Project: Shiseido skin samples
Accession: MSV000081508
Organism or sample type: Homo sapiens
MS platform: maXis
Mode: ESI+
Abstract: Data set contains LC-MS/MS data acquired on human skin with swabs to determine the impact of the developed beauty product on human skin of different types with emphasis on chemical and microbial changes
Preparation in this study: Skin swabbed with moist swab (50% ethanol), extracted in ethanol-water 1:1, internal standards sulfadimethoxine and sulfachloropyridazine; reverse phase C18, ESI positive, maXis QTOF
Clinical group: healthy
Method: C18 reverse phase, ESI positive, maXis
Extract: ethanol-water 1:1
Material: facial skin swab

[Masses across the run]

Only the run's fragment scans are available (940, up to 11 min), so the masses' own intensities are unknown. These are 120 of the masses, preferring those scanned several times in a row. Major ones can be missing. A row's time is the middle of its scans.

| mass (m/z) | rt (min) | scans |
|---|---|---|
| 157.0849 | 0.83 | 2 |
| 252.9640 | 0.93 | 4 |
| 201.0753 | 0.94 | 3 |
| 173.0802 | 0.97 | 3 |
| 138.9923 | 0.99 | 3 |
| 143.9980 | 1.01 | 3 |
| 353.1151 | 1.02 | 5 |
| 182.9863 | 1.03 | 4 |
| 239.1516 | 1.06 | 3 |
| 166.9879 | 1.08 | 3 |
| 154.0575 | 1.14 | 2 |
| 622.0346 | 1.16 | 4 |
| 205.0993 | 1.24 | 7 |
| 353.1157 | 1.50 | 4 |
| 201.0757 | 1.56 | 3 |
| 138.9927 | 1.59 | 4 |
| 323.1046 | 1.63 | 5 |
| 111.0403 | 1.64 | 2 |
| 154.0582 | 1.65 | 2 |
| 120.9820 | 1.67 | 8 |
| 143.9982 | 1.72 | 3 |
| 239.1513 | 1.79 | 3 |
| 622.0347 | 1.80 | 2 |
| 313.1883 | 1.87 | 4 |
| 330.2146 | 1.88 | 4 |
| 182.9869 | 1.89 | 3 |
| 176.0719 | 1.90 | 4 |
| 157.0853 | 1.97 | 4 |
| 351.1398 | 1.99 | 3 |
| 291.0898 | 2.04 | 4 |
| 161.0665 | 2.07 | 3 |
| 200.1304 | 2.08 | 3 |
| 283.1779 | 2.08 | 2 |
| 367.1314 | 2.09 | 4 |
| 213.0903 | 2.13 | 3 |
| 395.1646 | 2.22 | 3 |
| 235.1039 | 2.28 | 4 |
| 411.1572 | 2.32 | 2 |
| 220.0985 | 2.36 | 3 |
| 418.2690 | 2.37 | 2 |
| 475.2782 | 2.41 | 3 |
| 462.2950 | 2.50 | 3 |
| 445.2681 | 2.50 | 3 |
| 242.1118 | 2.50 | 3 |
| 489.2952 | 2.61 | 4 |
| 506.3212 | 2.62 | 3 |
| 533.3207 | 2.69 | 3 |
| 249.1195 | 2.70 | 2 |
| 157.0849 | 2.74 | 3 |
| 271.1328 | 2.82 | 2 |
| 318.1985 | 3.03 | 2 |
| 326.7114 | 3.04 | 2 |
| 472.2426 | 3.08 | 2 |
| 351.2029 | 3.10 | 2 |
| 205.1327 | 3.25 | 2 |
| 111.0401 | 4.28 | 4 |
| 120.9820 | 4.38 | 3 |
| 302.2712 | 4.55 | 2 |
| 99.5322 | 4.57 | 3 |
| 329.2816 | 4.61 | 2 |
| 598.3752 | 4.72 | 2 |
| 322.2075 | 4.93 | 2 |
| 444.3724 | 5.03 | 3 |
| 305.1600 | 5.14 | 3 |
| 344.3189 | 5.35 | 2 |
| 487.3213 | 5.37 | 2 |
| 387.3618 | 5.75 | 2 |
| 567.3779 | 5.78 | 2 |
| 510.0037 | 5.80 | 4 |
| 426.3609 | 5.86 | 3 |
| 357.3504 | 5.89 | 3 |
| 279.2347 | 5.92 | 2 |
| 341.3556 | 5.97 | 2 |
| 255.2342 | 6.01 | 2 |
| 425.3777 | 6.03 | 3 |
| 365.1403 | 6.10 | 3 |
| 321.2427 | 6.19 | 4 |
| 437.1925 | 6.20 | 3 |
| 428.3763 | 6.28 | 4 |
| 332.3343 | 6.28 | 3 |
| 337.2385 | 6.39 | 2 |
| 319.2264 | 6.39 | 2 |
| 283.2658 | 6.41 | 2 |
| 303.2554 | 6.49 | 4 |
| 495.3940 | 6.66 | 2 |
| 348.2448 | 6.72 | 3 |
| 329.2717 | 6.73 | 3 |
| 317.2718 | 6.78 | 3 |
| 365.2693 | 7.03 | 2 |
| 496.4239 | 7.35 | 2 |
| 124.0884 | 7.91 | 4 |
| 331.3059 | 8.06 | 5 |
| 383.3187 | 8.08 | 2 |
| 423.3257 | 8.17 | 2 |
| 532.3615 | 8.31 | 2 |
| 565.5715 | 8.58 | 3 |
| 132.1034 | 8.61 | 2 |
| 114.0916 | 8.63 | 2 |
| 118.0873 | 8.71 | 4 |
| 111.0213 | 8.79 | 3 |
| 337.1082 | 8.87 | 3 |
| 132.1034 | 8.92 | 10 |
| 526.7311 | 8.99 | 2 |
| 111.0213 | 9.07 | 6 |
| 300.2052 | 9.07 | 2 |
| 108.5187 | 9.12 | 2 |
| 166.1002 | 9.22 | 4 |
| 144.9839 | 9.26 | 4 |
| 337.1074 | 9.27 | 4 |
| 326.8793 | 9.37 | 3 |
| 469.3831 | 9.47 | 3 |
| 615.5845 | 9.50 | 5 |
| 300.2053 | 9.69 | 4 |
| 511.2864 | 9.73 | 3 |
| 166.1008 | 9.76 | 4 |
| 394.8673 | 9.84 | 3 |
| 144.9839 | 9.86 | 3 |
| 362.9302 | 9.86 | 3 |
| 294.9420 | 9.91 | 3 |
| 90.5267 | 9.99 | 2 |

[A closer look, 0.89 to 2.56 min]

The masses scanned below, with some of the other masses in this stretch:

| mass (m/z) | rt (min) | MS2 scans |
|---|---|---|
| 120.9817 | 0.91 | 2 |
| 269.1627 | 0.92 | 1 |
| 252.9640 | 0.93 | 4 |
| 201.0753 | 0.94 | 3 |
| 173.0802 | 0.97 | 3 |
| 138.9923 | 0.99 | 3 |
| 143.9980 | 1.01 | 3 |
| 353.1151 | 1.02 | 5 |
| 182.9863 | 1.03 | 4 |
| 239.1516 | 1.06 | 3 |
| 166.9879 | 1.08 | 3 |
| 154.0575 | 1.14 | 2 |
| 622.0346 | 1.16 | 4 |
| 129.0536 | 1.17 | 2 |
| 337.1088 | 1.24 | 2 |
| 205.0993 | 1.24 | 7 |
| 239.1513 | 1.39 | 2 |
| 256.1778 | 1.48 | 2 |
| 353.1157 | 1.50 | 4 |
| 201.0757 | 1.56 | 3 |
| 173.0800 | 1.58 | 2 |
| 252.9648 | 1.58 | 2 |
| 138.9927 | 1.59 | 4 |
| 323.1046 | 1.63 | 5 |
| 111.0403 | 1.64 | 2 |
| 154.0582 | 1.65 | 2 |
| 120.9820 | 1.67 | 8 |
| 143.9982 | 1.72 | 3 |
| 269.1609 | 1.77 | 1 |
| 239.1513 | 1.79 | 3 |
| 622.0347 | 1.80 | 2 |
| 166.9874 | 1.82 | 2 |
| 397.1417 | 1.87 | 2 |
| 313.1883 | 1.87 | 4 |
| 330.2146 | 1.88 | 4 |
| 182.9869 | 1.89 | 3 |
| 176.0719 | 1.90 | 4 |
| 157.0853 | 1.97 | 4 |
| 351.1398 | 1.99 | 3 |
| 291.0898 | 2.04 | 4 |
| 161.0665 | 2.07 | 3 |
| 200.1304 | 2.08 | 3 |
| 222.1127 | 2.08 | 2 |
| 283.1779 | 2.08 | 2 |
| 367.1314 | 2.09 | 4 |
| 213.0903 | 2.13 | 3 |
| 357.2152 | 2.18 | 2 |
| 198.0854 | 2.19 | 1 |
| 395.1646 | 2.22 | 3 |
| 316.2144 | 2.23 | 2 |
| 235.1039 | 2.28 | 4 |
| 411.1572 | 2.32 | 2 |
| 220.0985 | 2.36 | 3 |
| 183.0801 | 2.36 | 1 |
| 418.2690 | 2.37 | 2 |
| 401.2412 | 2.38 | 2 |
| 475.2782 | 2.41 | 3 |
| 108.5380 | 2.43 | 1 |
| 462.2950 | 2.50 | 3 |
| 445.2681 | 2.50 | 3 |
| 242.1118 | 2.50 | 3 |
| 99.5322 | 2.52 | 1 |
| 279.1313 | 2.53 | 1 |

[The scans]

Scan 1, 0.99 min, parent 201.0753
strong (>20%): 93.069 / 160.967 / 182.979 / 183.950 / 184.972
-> Reads as inorganic or metal-containing ion. This scan alone may not settle the call. Estimated probability 0.78.

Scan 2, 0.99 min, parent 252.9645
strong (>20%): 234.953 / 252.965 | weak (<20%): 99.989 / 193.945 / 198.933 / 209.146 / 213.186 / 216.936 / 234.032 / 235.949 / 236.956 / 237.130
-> Reads as inorganic or metal-containing ion. Estimated probability 0.80.

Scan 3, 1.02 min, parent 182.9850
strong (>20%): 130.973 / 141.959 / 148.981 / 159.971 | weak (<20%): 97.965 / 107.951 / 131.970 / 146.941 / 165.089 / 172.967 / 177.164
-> Reads as inorganic or metal-containing ion. This scan alone may not settle the call. Estimated probability 0.77.

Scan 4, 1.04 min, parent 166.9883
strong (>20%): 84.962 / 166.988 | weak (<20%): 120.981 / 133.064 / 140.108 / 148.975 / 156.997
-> Reads as inorganic or metal-containing ion. This scan alone may not settle the call. Estimated probability 0.68.

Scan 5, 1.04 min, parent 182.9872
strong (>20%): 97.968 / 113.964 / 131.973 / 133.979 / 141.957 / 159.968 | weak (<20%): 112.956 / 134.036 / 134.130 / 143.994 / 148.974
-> Reads as inorganic or metal-containing ion. Estimated probability 0.80.

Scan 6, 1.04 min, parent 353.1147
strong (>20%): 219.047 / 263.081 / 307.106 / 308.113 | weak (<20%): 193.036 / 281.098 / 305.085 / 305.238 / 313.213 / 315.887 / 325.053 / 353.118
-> Best ion formula, uncertain: C19H17N2O5+. This scan alone may not settle the call. Estimated probability 0.76.
Fragment ions:
- 353.118 = C19H17N2O5+ precursor
- 307.106 = C18H15N2O3+ (CH2O2 lost)
- 263.081 = C16H11N2O2+ (C3H6O3 lost)

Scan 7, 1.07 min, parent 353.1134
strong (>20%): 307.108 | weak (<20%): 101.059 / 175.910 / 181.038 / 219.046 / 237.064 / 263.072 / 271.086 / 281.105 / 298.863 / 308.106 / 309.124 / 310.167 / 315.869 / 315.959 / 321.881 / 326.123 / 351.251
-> Best ion formula, uncertain: C19H17N2O5+. This scan alone may not settle the call. Estimated probability 0.80.
Fragment ions:
- 309.124 = C18H17N2O3+ (CO2 lost)
- 307.108 = C18H15N2O3+ (CH2O2 lost)
- 271.086 = C18H11N2O+
- 263.072 = C17H11O3+ (C2H6N2O2 lost)
- 101.059 = C5H9O2+

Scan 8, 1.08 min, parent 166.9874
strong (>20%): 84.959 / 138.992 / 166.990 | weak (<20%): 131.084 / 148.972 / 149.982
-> Reads as inorganic or metal-containing ion. This scan alone may not settle the call. Estimated probability 0.75.

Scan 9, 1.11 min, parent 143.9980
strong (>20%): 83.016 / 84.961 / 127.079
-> Reads as inorganic or metal-containing ion. This scan alone may not settle the call. Estimated probability 0.75.

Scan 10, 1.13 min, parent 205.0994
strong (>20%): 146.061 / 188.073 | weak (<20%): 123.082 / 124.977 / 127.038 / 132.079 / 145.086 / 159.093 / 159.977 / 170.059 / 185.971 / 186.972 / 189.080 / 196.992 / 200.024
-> [M+H]+ of C11H12N2O2, probably Tryptophan, NC(Cc1c[nH]c2ccccc12)C(=O)O. Estimated probability 0.71. Class: Indoles and derivatives.
Fragment ions:
- 188.073 = C11H10NO2+ (NH3 lost)
- 170.059 = C11H8NO+ (H2O + NH3 lost)
- 159.093 = C10H11N2+ tryptophan immonium
- 146.061 = C9H8NO+ (C2H5NO lost)
- 132.079 = C9H10N+ (piece *Cc1c[nH]c2ccccc12)
Ranked candidates for C11H12N2O2 [M+H]+:
- Tryptophan, NC(Cc1c[nH]c2ccccc12)C(=O)O, p=71%
- 2-(1H-indol-3-ylmethylamino)acetic acid, O=C(O)CNCc1c[nH]c2ccccc12, p=5%
- other, p=24%

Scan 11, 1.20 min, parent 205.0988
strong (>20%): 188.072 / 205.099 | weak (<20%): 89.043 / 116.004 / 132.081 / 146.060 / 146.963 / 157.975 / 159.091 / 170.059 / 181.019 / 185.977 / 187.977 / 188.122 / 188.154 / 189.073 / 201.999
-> [M+H]+ of C11H12N2O2, probably Tryptophan, NC(Cc1c[nH]c2ccccc12)C(=O)O. This scan alone may not settle the call. Estimated probability 0.79.
Fragment ions:
- 205.099 = C11H13N2O2+ precursor
- 188.072 = C11H10NO2+ (NH3 lost)
- 170.059 = C11H8NO+ (H2O + NH3 lost)
- 159.091 = C10H11N2+ tryptophan immonium
- 146.060 = C9H8NO+ (C2H5NO lost)
- 132.081 = C9H10N+ (piece *Cc1c[nH]c2ccccc12)
Ranked candidates for C11H12N2O2 [M+H]+:
- Tryptophan, NC(Cc1c[nH]c2ccccc12)C(=O)O, p=79%
- other, p=21%

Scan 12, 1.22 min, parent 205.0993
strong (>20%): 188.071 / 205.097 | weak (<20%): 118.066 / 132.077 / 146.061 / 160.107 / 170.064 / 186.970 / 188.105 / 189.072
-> Tentatively Tryptophan, NC(Cc1c[nH]c2ccccc12)C(=O)O (C11H12N2O2, [M+H]+). This scan alone may not settle the call. Estimated probability 0.60.
Fragment ions:
- 205.097 = C11H13N2O2+ precursor
- 188.071 = C11H10NO2+ (NH3 lost)
- 146.061 = C9H8NO+ (C2H5NO lost)
Ranked candidates for C11H12N2O2 [M+H]+:
- Tryptophan, NC(Cc1c[nH]c2ccccc12)C(=O)O, p=60%
- other, p=40%

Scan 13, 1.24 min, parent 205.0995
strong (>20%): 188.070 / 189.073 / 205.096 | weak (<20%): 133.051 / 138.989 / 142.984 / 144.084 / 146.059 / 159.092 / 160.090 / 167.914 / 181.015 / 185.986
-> [M+H]+ of C11H12N2O2, probably Tryptophan, NC(Cc1c[nH]c2ccccc12)C(=O)O. Estimated probability 0.81. Class: Indoles and derivatives.
Fragment ions:
- 205.096 = C11H13N2O2+ precursor
- 188.070 = C11H10NO2+ (NH3 lost)
- 159.092 = C10H11N2+ tryptophan immonium
- 146.059 = C9H8NO+ (C2H5NO lost)
Ranked candidates for C11H12N2O2 [M+H]+:
- Tryptophan, NC(Cc1c[nH]c2ccccc12)C(=O)O, p=81%
- other, p=19%

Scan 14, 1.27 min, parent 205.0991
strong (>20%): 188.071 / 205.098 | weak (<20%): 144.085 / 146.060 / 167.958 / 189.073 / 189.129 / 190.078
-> [M+H]+ of C11H12N2O2, probably Tryptophan, NC(Cc1c[nH]c2ccccc12)C(=O)O. Estimated probability 0.79. Class: Indoles and derivatives. This scan alone may not settle the call.
Fragment ions:
- 205.098 = C11H13N2O2+ precursor
- 188.071 = C11H10NO2+ (NH3 lost)
- 146.060 = C9H8NO+ (C2H5NO lost)
Ranked candidates for C11H12N2O2 [M+H]+:
- Tryptophan, NC(Cc1c[nH]c2ccccc12)C(=O)O, p=79%
- other, p=21%

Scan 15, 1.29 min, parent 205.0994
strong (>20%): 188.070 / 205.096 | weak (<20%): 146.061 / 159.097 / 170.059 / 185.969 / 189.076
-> [M+H]+ of C11H12N2O2, probably Tryptophan, NC(Cc1c[nH]c2ccccc12)C(=O)O. Estimated probability 0.81. Class: Indoles and derivatives.
Fragment ions:
- 205.096 = C11H13N2O2+ precursor
- 188.070 = C11H10NO2+ (NH3 lost)
- 170.059 = C11H8NO+ (H2O + NH3 lost)
- 146.061 = C9H8NO+ (C2H5NO lost)
Ranked candidates for C11H12N2O2 [M+H]+:
- Tryptophan, NC(Cc1c[nH]c2ccccc12)C(=O)O, p=81%
- other, p=19%

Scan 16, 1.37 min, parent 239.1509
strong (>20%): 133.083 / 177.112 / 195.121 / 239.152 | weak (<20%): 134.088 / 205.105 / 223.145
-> The ion is C10H23O6+. This scan alone may not settle the call.

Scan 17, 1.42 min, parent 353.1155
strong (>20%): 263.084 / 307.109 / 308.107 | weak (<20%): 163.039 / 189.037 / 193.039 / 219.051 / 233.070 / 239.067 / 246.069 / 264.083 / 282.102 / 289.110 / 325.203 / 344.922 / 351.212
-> Best ion formula, uncertain: C19H17N2O5+. This scan alone may not settle the call. Estimated probability 0.70.
Fragment ions:
- 307.109 = C18H15N2O3+ (CH2O2 lost)
- 263.084 = C16H11N2O2+ (C3H6O3 lost)
- 239.067 = C10H11N2O5+
- 233.070 = C15H9N2O+
- 163.039 = C9H7O3+

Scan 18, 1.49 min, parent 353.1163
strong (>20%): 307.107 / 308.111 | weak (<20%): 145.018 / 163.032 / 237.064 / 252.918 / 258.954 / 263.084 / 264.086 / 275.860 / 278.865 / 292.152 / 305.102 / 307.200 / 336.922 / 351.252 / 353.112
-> Best ion formula, uncertain: C19H17N2O5+. This scan alone may not settle the call. Estimated probability 0.70.
Fragment ions:
- 353.112 = C19H17N2O5+ precursor
- 307.107 = C18H15N2O3+ (CH2O2 lost)
- 263.084 = C16H11N2O2+ (C3H6O3 lost)

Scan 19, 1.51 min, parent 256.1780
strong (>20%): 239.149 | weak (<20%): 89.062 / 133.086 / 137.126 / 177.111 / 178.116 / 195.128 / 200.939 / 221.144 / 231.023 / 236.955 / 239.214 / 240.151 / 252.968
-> [M+NH4]+ of C10H22O6, probably pentaethylene glycol, OCCOCCOCCOCCOCCO. This scan alone may not settle the call. Estimated probability 0.80.
Fragment ions:
- 239.149 = C10H23O6+ (NH3 lost)
- 177.111 = C8H17O4+ (piece *CCOCCOCCOCCO)
- 133.086 = C6H13O3+ (piece *CCOCCOCCO)
Ranked candidates for C10H22O6 [M+NH4]+:
- pentaethylene glycol, OCCOCCOCCOCCOCCO, p=80%
- other, p=20%

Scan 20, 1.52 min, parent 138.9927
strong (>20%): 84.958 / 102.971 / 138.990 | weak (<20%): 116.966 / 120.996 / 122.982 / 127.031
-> Reads as inorganic or metal-containing ion. Estimated probability 0.80.

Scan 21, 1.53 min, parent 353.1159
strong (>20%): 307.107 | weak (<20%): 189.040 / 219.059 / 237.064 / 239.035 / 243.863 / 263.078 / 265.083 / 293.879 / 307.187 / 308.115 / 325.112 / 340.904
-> Best ion formula, uncertain: C19H17N2O5+. This scan alone may not settle the call. Estimated probability 0.64.
Fragment ions:
- 307.107 = C18H15N2O3+ (CH2O2 lost)

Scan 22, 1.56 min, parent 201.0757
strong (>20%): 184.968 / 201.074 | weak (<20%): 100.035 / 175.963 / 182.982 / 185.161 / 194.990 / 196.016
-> Reads as inorganic or metal-containing ion. This scan alone may not settle the call. Estimated probability 0.78.

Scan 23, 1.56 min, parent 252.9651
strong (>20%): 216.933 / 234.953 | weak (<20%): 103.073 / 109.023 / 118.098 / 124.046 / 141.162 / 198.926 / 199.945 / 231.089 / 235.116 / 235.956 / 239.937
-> Reads as inorganic or metal-containing ion. Estimated probability 0.80.

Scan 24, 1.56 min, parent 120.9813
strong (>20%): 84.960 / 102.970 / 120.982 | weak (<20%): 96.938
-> Reads as inorganic or metal-containing ion. This scan alone may not settle the call. Estimated probability 0.73.

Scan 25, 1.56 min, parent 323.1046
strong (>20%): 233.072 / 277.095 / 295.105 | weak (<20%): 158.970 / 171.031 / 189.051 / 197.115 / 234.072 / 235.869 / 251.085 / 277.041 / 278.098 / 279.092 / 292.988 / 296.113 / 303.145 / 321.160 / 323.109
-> C18H15N2O4+; most likely C18H14N2O4 as [M+H]+. No structure assigned. This scan alone may not settle the call. Estimated probability 0.70.
Fragment ions:
- 295.105 = C17H15N2O3+ (CO lost)
- 277.095 = C17H13N2O2+ (CH2O2 lost)
- 251.085 = C15H11N2O2+ (C3H4O2 lost)
- 233.072 = C15H9N2O+ (C3H6O3 lost)
Ranked candidates for C18H14N2O4 [M+H]+:
- CC(C(=O)O)N1C(=O)c2ccccc2N2C(=O)c3ccccc3C21 (in silico), p=12%
- other, p=88%

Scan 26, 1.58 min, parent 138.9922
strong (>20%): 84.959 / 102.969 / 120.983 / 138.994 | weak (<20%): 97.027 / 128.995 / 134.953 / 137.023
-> Probably not a sample metabolite as such: calcium adduct ion, CaCH7O5+. Estimated probability 0.79.

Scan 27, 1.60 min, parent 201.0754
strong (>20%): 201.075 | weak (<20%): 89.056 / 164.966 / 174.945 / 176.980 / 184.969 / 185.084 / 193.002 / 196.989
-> Reads as inorganic or metal-containing ion. This scan alone may not settle the call. Estimated probability 0.78.

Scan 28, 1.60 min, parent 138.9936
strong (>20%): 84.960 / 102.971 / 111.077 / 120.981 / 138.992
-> Probably not a sample metabolite as such: calcium adduct ion, CaCH7O5+. Estimated probability 0.79.

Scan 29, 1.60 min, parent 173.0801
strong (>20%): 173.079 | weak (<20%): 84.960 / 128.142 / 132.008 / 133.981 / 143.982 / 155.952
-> Best ion formula, uncertain: C6H14NaO4+. Another ion of the same compound would help confirm this.

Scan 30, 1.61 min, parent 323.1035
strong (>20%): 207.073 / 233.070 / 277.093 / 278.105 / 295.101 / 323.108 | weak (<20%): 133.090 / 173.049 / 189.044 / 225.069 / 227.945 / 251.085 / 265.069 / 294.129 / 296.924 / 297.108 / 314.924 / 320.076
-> Best ion formula, uncertain: C18H15N2O4+. This scan alone may not settle the call. Much of the strong signal is not assigned to this ion.

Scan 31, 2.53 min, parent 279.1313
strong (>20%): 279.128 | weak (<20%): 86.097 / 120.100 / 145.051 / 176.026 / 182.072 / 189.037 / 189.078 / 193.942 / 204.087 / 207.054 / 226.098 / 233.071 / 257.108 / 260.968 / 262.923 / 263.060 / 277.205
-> Fragments with one fitting formula: 120.100 C5H14NO2+, 86.097 C5H12N+.

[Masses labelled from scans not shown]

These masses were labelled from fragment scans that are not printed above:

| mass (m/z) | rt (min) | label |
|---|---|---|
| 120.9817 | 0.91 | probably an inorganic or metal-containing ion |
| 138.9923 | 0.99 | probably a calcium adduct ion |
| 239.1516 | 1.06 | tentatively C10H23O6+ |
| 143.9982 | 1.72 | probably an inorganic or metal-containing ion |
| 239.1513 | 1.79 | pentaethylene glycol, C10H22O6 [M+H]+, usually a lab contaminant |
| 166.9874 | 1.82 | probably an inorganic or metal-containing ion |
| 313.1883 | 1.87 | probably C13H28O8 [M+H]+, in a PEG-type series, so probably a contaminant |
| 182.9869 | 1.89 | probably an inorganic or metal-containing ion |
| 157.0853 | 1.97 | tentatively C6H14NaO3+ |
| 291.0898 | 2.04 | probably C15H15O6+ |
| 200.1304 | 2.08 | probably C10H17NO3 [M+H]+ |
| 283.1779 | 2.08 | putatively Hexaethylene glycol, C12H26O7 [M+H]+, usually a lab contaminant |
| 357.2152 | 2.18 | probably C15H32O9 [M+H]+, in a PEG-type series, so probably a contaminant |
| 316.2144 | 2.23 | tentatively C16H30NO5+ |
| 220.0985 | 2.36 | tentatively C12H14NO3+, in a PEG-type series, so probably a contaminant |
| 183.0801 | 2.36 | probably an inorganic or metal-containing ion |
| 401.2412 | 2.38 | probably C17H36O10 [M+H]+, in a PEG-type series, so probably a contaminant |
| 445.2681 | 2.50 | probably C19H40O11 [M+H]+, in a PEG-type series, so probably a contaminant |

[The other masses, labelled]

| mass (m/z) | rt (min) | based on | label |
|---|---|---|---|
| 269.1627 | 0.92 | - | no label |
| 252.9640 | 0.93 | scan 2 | probably an inorganic or metal-containing ion |
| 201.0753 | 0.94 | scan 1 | probably an inorganic or metal-containing ion |
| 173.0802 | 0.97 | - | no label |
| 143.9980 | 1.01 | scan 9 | probably an inorganic or metal-containing ion |
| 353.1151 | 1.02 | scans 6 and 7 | tentatively C19H17N2O5+ |
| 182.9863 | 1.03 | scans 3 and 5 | probably an inorganic or metal-containing ion |
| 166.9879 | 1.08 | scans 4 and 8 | probably an inorganic or metal-containing ion |
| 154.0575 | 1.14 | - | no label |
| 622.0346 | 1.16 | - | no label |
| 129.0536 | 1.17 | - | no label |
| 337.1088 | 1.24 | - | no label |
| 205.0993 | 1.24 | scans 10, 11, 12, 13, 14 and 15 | likely Tryptophan, C11H12N2O2 [M+H]+ |
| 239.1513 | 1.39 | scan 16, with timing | probably [M+H]+ of the molecule that gives 256.1778 (likely pentaethylene glycol), usually a lab contaminant |
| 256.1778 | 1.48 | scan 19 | likely pentaethylene glycol, C10H22O6 [M+NH4]+, usually a lab contaminant |
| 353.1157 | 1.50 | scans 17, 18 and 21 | tentatively C19H17N2O5+ |
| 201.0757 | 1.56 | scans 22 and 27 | probably an inorganic or metal-containing ion |
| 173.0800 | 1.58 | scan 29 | tentatively C6H14NaO4+ |
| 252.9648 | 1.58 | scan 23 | probably an inorganic or metal-containing ion |
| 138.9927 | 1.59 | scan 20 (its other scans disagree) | probably an inorganic or metal-containing ion |
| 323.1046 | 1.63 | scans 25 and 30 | probably C18H14N2O4 [M+H]+ |
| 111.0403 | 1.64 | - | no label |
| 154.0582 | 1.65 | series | probably an ethoxylated polymer, in a series 44.026 Da apart in neutral mass |
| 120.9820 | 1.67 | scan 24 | probably an inorganic or metal-containing ion |
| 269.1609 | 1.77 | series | probably an ethoxylated polymer, in a series 44.026 Da apart in neutral mass |
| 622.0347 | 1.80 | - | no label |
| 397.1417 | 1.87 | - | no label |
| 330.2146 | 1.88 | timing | probably [M+NH4]+ of the molecule that gives 313.1883 (C13H28O8), in a PEG-type series, so probably a contaminant |
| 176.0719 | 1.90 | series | probably an ethoxylated polymer, in a series 44.026 Da apart in neutral mass |
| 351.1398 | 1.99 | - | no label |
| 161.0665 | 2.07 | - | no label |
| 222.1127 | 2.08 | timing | probably [M+Na]+ of the molecule that gives 200.1304 (C10H17NO3) |
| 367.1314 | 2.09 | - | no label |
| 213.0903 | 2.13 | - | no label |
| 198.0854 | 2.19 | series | probably an ethoxylated polymer, in a series 44.026 Da apart in neutral mass |
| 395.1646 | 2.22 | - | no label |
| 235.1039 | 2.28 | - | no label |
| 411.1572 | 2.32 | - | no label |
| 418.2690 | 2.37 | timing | probably [M+NH4]+ of the molecule that gives 401.2412 (C17H36O10), in a PEG-type series, so probably a contaminant |
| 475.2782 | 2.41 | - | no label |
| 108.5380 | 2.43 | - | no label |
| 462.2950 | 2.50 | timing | probably [M+NH4]+ of the molecule that gives 445.2681 (C19H40O11), in a PEG-type series, so probably a contaminant |
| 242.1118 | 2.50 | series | probably an ethoxylated polymer, in a series 44.026 Da apart in neutral mass |
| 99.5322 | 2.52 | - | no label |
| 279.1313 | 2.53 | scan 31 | no label |

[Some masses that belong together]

- At 1.48 min, 2 masses probably come from one molecule, likely pentaethylene glycol (C10H22O6), usually a lab contaminant: 256.1778 [M+NH4]+ and 239.1513 [M+H]+.
- At 1.87 min, 2 masses probably come from one molecule, C13H28O8, in a PEG-type series, so probably a contaminant: 313.1883 [M+H]+ and 330.2146 [M+NH4]+.
- At 2.08 min, 2 masses probably come from one molecule, C10H17NO3: 200.1304 [M+H]+ and 222.1127 [M+Na]+.
- At 2.38 min, 2 masses probably come from one molecule, C17H36O10, in a PEG-type series, so probably a contaminant: 401.2412 [M+H]+ and 418.2690 [M+NH4]+.
- At 2.50 min, 2 masses probably come from one molecule, C19H40O11, in a PEG-type series, so probably a contaminant: 445.2681 [M+H]+ and 462.2950 [M+NH4]+.